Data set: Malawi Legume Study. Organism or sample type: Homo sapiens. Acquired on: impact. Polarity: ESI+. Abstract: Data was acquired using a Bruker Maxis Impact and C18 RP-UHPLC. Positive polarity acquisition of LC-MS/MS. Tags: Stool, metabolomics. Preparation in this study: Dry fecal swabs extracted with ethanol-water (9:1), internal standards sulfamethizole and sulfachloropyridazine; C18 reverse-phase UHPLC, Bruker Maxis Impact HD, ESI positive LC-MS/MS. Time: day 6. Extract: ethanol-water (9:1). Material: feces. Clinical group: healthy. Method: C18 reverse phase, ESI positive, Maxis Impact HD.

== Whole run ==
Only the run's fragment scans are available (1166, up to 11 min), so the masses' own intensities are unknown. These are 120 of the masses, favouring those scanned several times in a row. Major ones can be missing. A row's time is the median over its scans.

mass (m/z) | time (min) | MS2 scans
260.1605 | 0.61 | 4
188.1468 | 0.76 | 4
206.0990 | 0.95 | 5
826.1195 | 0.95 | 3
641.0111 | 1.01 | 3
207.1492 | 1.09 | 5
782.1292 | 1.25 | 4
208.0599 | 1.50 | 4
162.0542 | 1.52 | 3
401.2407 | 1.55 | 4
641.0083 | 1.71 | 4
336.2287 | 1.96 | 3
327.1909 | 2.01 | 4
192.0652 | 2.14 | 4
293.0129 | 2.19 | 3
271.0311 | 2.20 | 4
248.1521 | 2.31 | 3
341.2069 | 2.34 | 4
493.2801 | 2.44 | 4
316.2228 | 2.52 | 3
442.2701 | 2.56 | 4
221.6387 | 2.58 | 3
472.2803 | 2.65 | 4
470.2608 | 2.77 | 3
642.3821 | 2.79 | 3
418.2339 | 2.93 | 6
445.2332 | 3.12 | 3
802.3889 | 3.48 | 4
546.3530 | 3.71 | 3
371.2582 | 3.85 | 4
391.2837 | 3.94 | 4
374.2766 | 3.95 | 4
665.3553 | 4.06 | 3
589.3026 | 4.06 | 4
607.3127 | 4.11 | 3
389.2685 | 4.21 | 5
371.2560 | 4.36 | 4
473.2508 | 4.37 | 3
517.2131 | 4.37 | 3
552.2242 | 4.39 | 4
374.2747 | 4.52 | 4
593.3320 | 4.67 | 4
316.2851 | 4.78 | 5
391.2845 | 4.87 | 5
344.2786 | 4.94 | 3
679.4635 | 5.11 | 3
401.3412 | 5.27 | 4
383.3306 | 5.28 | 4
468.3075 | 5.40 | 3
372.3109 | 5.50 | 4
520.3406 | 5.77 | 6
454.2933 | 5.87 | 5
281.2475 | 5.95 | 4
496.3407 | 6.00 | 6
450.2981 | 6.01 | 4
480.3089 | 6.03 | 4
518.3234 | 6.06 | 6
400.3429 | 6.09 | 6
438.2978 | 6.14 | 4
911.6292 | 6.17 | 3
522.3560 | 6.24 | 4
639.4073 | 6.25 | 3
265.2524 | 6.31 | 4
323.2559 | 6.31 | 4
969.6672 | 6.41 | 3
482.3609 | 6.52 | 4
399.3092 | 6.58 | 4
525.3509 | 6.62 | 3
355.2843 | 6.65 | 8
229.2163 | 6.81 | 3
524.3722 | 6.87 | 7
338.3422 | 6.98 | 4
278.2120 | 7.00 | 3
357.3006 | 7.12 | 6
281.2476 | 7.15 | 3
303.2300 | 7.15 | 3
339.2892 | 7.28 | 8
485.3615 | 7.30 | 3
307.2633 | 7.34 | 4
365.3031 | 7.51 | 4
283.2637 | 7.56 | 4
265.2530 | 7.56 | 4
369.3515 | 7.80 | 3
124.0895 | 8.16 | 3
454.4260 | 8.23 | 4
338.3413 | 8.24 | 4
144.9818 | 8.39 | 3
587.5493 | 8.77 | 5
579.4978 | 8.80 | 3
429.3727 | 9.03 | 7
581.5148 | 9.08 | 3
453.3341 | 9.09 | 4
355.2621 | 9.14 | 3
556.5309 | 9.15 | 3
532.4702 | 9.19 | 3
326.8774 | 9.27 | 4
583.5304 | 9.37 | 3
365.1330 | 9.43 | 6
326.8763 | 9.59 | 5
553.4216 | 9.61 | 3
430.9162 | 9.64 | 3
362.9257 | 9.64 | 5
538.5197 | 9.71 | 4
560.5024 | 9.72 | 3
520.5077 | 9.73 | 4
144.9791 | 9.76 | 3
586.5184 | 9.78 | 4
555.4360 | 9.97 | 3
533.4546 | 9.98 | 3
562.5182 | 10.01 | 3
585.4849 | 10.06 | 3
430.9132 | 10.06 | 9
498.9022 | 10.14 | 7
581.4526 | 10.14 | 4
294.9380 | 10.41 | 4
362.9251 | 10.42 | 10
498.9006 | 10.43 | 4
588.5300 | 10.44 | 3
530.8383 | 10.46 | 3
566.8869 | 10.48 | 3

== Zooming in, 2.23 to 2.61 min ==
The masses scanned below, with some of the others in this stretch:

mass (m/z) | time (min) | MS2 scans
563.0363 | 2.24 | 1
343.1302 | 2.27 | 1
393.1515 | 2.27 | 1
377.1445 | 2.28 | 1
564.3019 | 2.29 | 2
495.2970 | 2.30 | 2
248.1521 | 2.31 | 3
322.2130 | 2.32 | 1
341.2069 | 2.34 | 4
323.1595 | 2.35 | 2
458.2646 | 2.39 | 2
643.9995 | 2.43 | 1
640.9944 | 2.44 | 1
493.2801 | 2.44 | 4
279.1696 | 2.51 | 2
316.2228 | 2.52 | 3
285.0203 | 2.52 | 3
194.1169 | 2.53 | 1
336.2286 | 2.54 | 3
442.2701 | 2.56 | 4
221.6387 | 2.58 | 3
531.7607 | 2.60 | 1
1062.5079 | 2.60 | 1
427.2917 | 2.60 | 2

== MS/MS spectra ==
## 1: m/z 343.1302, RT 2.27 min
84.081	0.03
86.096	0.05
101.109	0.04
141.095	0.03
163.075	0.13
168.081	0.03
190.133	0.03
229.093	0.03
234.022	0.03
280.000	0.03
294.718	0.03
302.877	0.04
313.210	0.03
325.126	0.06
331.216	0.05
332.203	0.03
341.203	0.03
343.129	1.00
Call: Ion formula probably C18H19N2O5+. This scan alone may not settle the call.

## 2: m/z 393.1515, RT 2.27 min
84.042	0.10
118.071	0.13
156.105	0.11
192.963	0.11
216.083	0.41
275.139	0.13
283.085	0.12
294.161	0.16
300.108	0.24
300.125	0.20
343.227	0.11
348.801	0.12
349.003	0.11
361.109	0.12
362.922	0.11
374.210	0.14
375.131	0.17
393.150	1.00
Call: Ion formula probably C16H21N6O6+. This scan alone may not settle the call.

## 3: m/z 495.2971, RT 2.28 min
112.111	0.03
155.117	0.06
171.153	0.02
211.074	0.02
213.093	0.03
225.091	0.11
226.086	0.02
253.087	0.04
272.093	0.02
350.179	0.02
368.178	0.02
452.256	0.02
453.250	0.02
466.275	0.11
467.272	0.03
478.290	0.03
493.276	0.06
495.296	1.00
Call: The ion is C28H39N4O4+. This scan alone may not settle the call.

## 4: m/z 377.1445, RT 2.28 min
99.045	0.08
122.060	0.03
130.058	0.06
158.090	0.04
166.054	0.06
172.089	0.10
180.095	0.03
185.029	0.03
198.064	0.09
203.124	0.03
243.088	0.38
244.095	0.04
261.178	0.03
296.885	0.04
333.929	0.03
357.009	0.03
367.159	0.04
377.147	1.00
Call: Tentatively Riboflavin, Cc1cc2nc3c(=O)[nH]c(=O)nc-3n(CC(O)C(O)C(O)CO)c2cc1C (C17H20N4O6, [M+H]+).
Ranked candidates for C17H20N4O6 [M+H]+: Riboflavin, Cc1cc2nc3c(=O)[nH]c(=O)nc-3n(CC(O)C(O)C(O)CO)c2cc1C, p=0.56; Cc1ccc2c(nc3c(=O)[nH]c(=O)nc-3n2CC(O)C(O)C(O)CO)c1C, p=0.08; something else, p=0.36
Fragment ions: m/z 122.060 C7H8NO+; m/z 172.089 C12H12O+•; m/z 198.064 C8H10N2O4+•; m/z 377.147 C17H21N4O6+ precursor

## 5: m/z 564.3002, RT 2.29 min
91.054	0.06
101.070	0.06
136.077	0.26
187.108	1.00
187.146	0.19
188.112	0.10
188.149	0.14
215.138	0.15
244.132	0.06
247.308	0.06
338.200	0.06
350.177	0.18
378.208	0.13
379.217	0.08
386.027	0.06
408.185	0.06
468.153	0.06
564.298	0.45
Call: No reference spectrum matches. Formula: undetermined. Low-mass fragments fit 101.070 C4H9N2O+, 91.054 C7H7+.

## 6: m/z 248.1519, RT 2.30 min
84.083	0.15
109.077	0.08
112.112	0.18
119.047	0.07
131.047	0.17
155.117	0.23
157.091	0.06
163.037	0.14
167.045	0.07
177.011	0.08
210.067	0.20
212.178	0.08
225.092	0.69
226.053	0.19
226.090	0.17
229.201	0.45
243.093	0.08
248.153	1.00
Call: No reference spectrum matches. Formula: undetermined. Low-mass fragments fit 112.112 C7H14N+.

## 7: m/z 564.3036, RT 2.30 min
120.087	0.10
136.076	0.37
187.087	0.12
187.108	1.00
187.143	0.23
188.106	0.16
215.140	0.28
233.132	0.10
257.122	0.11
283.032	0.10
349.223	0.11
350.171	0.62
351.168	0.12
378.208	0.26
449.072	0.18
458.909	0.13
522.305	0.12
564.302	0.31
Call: Ion formula probably C27H42N5O8+.
Fragment ions: m/z 136.076 C8H10NO+; m/z 187.087 C11H11N2O+; m/z 187.108 C8H15N2O3+; m/z 188.106 C10H12N4+•; m/z 215.140 C10H19N2O3+; m/z 233.132 C18H17+; m/z 257.122 C9H21O8+; m/z 350.171 C17H24N3O5+; m/z 378.208 C24H28NO3+; m/z 522.305 C26H42N4O7+•; m/z 564.302 C27H42N5O8+ precursor

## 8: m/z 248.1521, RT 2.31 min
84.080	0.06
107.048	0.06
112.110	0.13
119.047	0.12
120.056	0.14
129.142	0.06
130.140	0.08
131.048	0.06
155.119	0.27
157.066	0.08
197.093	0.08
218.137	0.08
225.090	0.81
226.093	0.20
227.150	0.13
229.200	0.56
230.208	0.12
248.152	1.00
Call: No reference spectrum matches. Formula: undetermined. Low-mass fragments fit 155.119 C8H15N2O+, 84.080 C5H10N+.

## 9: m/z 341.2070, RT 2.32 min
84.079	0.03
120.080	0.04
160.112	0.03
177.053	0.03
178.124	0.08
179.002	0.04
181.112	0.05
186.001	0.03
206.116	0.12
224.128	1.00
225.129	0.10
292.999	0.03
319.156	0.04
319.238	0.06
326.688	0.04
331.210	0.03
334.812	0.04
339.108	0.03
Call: Ion formula probably C17H29N2O5+.
Ranked candidates for C17H25NO5 [M+NH4]+: CC(OCc1ccccc1)C(C(=O)O)N(C)C(=O)OC(C)(C)C, p=0.14; CC(OCc1ccccc1)C(CC(=O)O)NC(=O)OC(C)(C)C, p=0.03; COc1ccc(CC(CN(C)C(=O)OC(C)(C)C)C(=O)O)cc1, p=0.03; something else, p=0.80
Fragment ions: m/z 224.128 C12H18NO3+

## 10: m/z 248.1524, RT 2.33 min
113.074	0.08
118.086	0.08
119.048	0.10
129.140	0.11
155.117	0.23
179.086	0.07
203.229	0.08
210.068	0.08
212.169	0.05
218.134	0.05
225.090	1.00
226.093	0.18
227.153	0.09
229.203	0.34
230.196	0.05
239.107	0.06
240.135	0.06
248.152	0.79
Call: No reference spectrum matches. Formula: undetermined. Low-mass fragments fit 129.140 C7H17N2+.

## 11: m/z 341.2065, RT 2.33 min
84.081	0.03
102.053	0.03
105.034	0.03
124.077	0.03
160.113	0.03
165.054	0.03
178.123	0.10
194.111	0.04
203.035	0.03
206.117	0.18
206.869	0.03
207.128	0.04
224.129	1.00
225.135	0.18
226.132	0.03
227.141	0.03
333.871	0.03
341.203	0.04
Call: Ion formula probably C17H29N2O5+.
Fragment ions: m/z 178.123 C11H16NO+; m/z 206.117 C12H16NO2+; m/z 224.129 C12H18NO3+; m/z 341.203 C17H29N2O5+ precursor

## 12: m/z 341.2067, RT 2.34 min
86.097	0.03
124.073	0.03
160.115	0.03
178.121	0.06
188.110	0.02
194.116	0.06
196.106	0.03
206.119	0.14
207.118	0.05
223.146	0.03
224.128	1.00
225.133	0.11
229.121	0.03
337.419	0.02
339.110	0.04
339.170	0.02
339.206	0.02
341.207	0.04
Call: Ion formula probably C17H29N2O5+.
Fragment ions: m/z 206.119 C12H16NO2+; m/z 207.118 C16H15+; m/z 224.128 C12H18NO3+; m/z 341.207 C17H29N2O5+ precursor

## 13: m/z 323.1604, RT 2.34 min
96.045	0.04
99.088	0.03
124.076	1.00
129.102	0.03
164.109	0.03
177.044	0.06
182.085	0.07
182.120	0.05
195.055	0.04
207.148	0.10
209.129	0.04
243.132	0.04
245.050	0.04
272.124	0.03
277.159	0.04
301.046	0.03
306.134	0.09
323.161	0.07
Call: Ion C16H23N2O5+, likely [M+H]+ of C16H22N2O5; structure open.
Fragment ions: m/z 124.076 C7H10NO+; m/z 306.134 C16H20NO5+ (loss of NH3); m/z 323.161 C16H23N2O5+ precursor

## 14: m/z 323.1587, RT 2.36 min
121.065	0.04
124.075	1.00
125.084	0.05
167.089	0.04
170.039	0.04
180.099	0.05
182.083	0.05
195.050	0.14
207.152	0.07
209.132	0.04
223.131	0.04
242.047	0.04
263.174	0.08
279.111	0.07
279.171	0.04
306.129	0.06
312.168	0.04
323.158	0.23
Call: Ion formula probably C16H23N2O5+. This scan alone may not settle the call.
Fragment ions: m/z 124.075 C7H10NO+; m/z 323.158 C16H23N2O5+ precursor

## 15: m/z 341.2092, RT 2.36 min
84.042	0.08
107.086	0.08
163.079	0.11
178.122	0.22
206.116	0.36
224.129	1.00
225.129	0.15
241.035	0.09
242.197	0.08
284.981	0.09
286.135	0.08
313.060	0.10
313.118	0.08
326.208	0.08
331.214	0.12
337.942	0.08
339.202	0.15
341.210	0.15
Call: Ion formula probably C17H29N2O5+. This scan alone may not settle the call.
Ranked candidates for C17H25NO5 [M+NH4]+: CC(OCc1ccccc1)C(C(=O)O)N(C)C(=O)OC(C)(C)C, p=0.10; something else, p=0.90
Fragment ions: m/z 107.086 C8H11+; m/z 178.122 C11H16NO+; m/z 224.129 C12H18NO3+; m/z 341.210 C17H29N2O5+ precursor

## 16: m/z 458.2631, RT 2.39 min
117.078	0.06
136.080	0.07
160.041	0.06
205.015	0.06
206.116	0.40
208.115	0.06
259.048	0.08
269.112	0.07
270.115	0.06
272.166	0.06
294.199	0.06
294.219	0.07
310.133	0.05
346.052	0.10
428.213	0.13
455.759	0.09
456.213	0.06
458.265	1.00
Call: Ion C25H36N3O5+, likely [M+H]+ of C25H35N3O5; structure open. This scan alone may not settle the call.
Ranked candidates for C25H35N3O5 [M+H]+: O=C(CCc1ccc(O)c(O)c1)NCCCCNCCCNC(=O)CCc1cccc(O)c1 (in silico), p=0.11; something else, p=0.89
Fragment ions: m/z 259.048 C13H9NO5+•; m/z 269.112 C12H17N2O5+; m/z 272.166 C17H22NO2+; m/z 294.199 C21H26O+•; m/z 310.133 C18H18N2O3+•; m/z 458.265 C25H36N3O5+ precursor

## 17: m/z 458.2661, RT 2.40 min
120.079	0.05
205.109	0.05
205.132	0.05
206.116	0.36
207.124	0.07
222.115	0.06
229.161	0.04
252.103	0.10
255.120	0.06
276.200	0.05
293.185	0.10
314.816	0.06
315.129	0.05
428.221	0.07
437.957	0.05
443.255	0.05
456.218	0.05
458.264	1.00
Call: Ion formula probably C25H36N3O5+. This scan alone may not settle the call.

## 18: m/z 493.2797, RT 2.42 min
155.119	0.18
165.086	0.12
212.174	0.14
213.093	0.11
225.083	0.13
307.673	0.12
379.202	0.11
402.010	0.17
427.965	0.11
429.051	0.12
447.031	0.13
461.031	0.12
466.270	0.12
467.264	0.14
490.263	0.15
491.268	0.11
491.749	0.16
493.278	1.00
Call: The ion is C28H37N4O4+. This scan alone may not settle the call.

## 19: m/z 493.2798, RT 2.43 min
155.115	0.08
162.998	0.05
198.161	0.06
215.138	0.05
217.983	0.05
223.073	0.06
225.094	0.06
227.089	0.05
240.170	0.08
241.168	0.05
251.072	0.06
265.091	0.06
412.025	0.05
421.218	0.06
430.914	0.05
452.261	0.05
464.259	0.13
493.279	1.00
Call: The ion is C28H37N4O4+. This scan alone may not settle the call.

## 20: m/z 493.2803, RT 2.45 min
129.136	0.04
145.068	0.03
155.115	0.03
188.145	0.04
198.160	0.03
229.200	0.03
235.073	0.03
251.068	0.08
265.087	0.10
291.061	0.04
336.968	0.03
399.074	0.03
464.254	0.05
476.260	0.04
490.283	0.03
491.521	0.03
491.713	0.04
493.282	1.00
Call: The ion is C28H37N4O4+. This scan alone may not settle the call.

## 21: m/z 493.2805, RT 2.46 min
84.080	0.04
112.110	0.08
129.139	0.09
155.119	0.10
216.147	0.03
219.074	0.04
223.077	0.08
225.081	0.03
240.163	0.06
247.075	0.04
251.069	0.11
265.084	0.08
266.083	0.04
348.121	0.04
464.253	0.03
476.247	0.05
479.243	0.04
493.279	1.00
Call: [M+H]+ of C28H36N4O4; a weak lead is O=C1C2c3cc(ccc3OC2c2ccc(O)cc2)C2CC(O)=NCCCN1CCCCNCCCN2 or something close to it. This scan alone may not settle the call.
Ranked candidates for C28H36N4O4 [M+H]+: O=C1C2c3cc(ccc3OC2c2ccc(O)cc2)C2CC(O)=NCCCN1CCCCNCCCN2, p=0.38; O=C1CC2NCCCNCCCCN(CCCN1)C(=O)C1c3c(cccc32)OC1c1ccc(O)cc1, p=0.11; O=C1CC2NCCCNCCCCN(CCCN1)C(=O)C=Cc1ccc(O)c(c1)Oc1ccc2cc1, p=0.05; something else, p=0.46
Fragment ions: m/z 129.139 C7H17N2+; m/z 155.119 C8H15N2O+; m/z 223.077 C15H11O2+; m/z 240.163 C16H20N2+•; m/z 247.075 C17H11O2+; m/z 251.069 C16H11O3+; m/z 265.084 C15H11N3O2+•; m/z 266.083 C16H12NO3+; m/z 464.253 C27H34N3O4+ (loss of CH3N); m/z 493.279 C28H37N4O4+ precursor

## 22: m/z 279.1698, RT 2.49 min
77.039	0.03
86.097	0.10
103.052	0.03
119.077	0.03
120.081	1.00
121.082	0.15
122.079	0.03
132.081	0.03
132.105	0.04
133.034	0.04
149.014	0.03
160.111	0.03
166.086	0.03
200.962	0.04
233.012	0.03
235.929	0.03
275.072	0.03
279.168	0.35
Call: [M+H]+ of C15H22N2O3; a weak lead is Phenylalanylisoleucine, CCC(C)C(NC(=O)C(N)Cc1ccccc1)C(=O)O or something close to it. Likely class: Carboxylic acids and derivatives. This scan alone may not settle the call.
Fragment ions: m/z 86.097 C5H12N+; m/z 120.081 C8H10N+; m/z 279.168 C15H23N2O3+ precursor

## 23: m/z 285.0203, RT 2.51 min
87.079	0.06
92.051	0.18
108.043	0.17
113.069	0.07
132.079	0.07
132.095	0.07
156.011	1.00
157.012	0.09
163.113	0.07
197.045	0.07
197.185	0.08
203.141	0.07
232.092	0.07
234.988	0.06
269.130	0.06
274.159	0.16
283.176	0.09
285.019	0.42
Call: Tentatively Sulfaclozine, Nc1ccc(S(=O)(=O)Nc2cncc(Cl)n2)cc1 (C10H9ClN4O2S, [M+H]+).
Ranked candidates for C10H9ClN4O2S [M+H]+: Sulfaclozine, Nc1ccc(S(=O)(=O)Nc2cncc(Cl)n2)cc1, p=0.56; Sulfachloropyridazine, Nc1ccc(S(=O)(=O)Nc2ccc(Cl)nn2)cc1, p=0.37; something else, p=0.07
Fragment ions: m/z 108.043 C4H4N4+•; m/z 156.011 C6H6NO2S+; m/z 285.019 C10H10ClN4O2S+ precursor

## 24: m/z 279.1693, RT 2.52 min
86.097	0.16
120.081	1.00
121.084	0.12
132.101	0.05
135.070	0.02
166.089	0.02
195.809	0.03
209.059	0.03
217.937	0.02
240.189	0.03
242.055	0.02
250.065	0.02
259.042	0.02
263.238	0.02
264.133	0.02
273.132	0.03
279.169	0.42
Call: Ion C15H23N2O3+, likely [M+H]+ of C15H22N2O3; structure open. This scan alone may not settle the call.
Fragment ions: m/z 86.097 C5H12N+; m/z 120.081 C8H10N+; m/z 279.169 C15H23N2O3+ precursor

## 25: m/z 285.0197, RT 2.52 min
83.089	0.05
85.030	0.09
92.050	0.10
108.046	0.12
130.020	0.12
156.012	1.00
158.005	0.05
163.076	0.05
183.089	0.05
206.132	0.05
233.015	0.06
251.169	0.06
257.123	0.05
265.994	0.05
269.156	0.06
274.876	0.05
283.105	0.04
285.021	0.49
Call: Tentatively Sulfachloropyridazine, Nc1ccc(S(=O)(=O)Nc2ccc(Cl)nn2)cc1 (C10H9ClN4O2S, [M+H]+).
Ranked candidates for C10H9ClN4O2S [M+H]+: Sulfachloropyridazine, Nc1ccc(S(=O)(=O)Nc2ccc(Cl)nn2)cc1, p=0.56; Sulfaclozine, Nc1ccc(S(=O)(=O)Nc2cncc(Cl)n2)cc1, p=0.37; sulfachlorpyrazine, Nc1ccc(S(=O)(=O)Nc2cnc(Cl)cn2)cc1, p=0.03; something else, p=0.04
Fragment ions: m/z 92.050 C6H6N+; m/z 156.012 C6H6NO2S+; m/z 285.021 C10H10ClN4O2S+ precursor

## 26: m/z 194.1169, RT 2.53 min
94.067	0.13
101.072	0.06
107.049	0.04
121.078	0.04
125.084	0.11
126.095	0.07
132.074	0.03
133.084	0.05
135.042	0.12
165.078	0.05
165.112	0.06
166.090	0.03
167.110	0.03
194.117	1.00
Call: Ion formula probably C11H16NO2+.

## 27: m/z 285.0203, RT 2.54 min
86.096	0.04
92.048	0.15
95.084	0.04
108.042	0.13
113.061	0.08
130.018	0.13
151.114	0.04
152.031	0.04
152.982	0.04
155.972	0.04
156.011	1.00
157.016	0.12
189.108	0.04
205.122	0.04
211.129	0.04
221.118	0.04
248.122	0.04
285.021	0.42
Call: Tentatively Sulfaclozine, Nc1ccc(S(=O)(=O)Nc2cncc(Cl)n2)cc1 (C10H9ClN4O2S, [M+H]+).
Ranked candidates for C10H9ClN4O2S [M+H]+: Sulfaclozine, Nc1ccc(S(=O)(=O)Nc2cncc(Cl)n2)cc1, p=0.56; Sulfachloropyridazine, Nc1ccc(S(=O)(=O)Nc2ccc(Cl)nn2)cc1, p=0.37; sulfachlorpyrazine, Nc1ccc(S(=O)(=O)Nc2cnc(Cl)cn2)cc1, p=0.03; something else, p=0.04
Fragment ions: m/z 130.018 C4H5ClN3+; m/z 156.011 C6H6NO2S+; m/z 285.021 C10H10ClN4O2S+ precursor

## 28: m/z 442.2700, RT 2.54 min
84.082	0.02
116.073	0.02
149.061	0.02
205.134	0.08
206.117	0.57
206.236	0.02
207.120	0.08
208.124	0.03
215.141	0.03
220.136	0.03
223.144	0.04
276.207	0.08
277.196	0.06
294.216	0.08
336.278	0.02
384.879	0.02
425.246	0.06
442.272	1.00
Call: Ion C25H36N3O4+, likely [M+H]+ of C25H35N3O4; structure open.
Ranked candidates for C25H35N3O4 [M+H]+: NCCCCN(CCCNC(=O)CCc1ccc(O)cc1)C(=O)CCc1ccc(O)cc1 (in silico), p=0.11; O=C(CCc1ccc(O)cc1)NCCCCNCCCNC(=O)CCc1ccc(O)cc1 (in silico), p=0.05; something else, p=0.84
Fragment ions: m/z 205.134 C12H17N2O+; m/z 206.117 C12H16NO2+; m/z 223.144 C12H19N2O2+; m/z 276.207 C16H26N3O+; m/z 277.196 C21H25+; m/z 294.216 C16H28N3O2+; m/z 425.246 C25H33N2O4+ (loss of NH3); m/z 442.272 C25H36N3O4+ precursor

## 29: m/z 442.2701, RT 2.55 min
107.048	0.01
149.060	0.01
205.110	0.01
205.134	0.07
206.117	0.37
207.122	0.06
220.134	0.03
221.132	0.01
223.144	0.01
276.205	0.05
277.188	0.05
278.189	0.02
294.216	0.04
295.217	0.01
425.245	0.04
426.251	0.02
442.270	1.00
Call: Ion C25H36N3O4+, likely [M+H]+ of C25H35N3O4; structure open.
Ranked candidates for C25H35N3O4 [M+H]+: NCCCCN(CCCNC(=O)CCc1ccc(O)cc1)C(=O)CCc1ccc(O)cc1 (in silico), p=0.11; O=C(CCc1ccc(O)cc1)NCCCCNCCCNC(=O)CCc1ccc(O)cc1 (in silico), p=0.05; something else, p=0.84
Fragment ions: m/z 205.134 C12H17N2O+; m/z 206.117 C12H16NO2+; m/z 220.134 C13H18NO2+; m/z 425.245 C25H33N2O4+ (loss of NH3); m/z 442.270 C25H36N3O4+ precursor

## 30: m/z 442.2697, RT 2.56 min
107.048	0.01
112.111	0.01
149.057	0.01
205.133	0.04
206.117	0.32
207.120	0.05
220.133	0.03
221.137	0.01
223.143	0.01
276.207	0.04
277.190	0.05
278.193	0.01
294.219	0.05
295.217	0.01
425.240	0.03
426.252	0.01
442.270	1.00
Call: Ion C25H36N3O4+, likely [M+H]+ of C25H35N3O4; structure open.
Ranked candidates for C25H35N3O4 [M+H]+: NCCCCN(CCCNC(=O)CCc1ccc(O)cc1)C(=O)CCc1ccc(O)cc1 (in silico), p=0.11; O=C(CCc1ccc(O)cc1)NCCCCNCCCNC(=O)CCc1ccc(O)cc1 (in silico), p=0.05; something else, p=0.84
Fragment ions: m/z 205.133 C12H17N2O+; m/z 206.117 C12H16NO2+; m/z 220.133 C13H18NO2+; m/z 223.143 C12H19N2O2+; m/z 276.207 C16H26N3O+; m/z 277.190 C16H25N2O2+; m/z 294.219 C16H28N3O2+; m/z 442.270 C25H36N3O4+ precursor

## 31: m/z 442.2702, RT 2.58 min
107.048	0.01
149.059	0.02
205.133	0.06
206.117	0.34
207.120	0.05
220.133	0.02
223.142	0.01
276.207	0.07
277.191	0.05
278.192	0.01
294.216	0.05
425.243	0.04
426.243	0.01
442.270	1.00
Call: Ion C25H36N3O4+, likely [M+H]+ of C25H35N3O4; structure open. Likely class: Phenols.
Ranked candidates for C25H35N3O4 [M+H]+: NCCCCN(CCCNC(=O)CCc1ccc(O)cc1)C(=O)CCc1ccc(O)cc1 (in silico), p=0.11; O=C(CCc1ccc(O)cc1)NCCCCNCCCNC(=O)CCc1ccc(O)cc1 (in silico), p=0.05; something else, p=0.84
Fragment ions: m/z 149.059 C9H9O2+; m/z 205.133 C12H17N2O+; m/z 206.117 C12H16NO2+; m/z 220.133 C13H18NO2+; m/z 276.207 C16H26N3O+; m/z 277.191 C16H25N2O2+; m/z 425.243 C25H33N2O4+ (loss of NH3); m/z 442.270 C25H36N3O4+ precursor

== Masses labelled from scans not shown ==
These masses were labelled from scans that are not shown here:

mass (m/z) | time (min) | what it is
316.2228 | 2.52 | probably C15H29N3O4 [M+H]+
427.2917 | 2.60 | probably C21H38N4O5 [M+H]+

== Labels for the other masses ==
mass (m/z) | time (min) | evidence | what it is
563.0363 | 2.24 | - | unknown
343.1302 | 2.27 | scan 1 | tentatively C18H19N2O5+
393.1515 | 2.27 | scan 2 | tentatively C16H21N6O6+
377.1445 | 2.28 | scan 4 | tentatively Riboflavin, C17H20N4O6 [M+H]+
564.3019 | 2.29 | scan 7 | tentatively C27H42N5O8+
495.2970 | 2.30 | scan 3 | probably C28H39N4O4+
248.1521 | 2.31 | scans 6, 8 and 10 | unknown
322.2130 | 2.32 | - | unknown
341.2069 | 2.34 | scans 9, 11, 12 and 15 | tentatively C17H29N2O5+
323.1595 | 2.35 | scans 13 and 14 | probably C16H22N2O5 [M+H]+
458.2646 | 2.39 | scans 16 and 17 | probably C25H35N3O5 [M+H]+
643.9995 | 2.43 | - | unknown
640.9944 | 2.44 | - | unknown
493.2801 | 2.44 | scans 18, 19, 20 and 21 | tentatively O=C1C2c3cc(ccc3OC2c2ccc(O)cc2)C2CC(O)=NCCCN1CCCCNCCCN2 or an isomer, C28H36N4O4 [M+H]+
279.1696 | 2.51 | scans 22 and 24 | tentatively Phenylalanylisoleucine or an isomer, C15H22N2O3 [M+H]+
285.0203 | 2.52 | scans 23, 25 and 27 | tentatively Sulfaclozine, C10H9ClN4O2S [M+H]+, often an added standard
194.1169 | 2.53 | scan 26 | tentatively C11H16NO2+
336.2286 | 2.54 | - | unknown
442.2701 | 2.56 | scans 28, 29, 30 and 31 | probably C25H35N3O4 [M+H]+
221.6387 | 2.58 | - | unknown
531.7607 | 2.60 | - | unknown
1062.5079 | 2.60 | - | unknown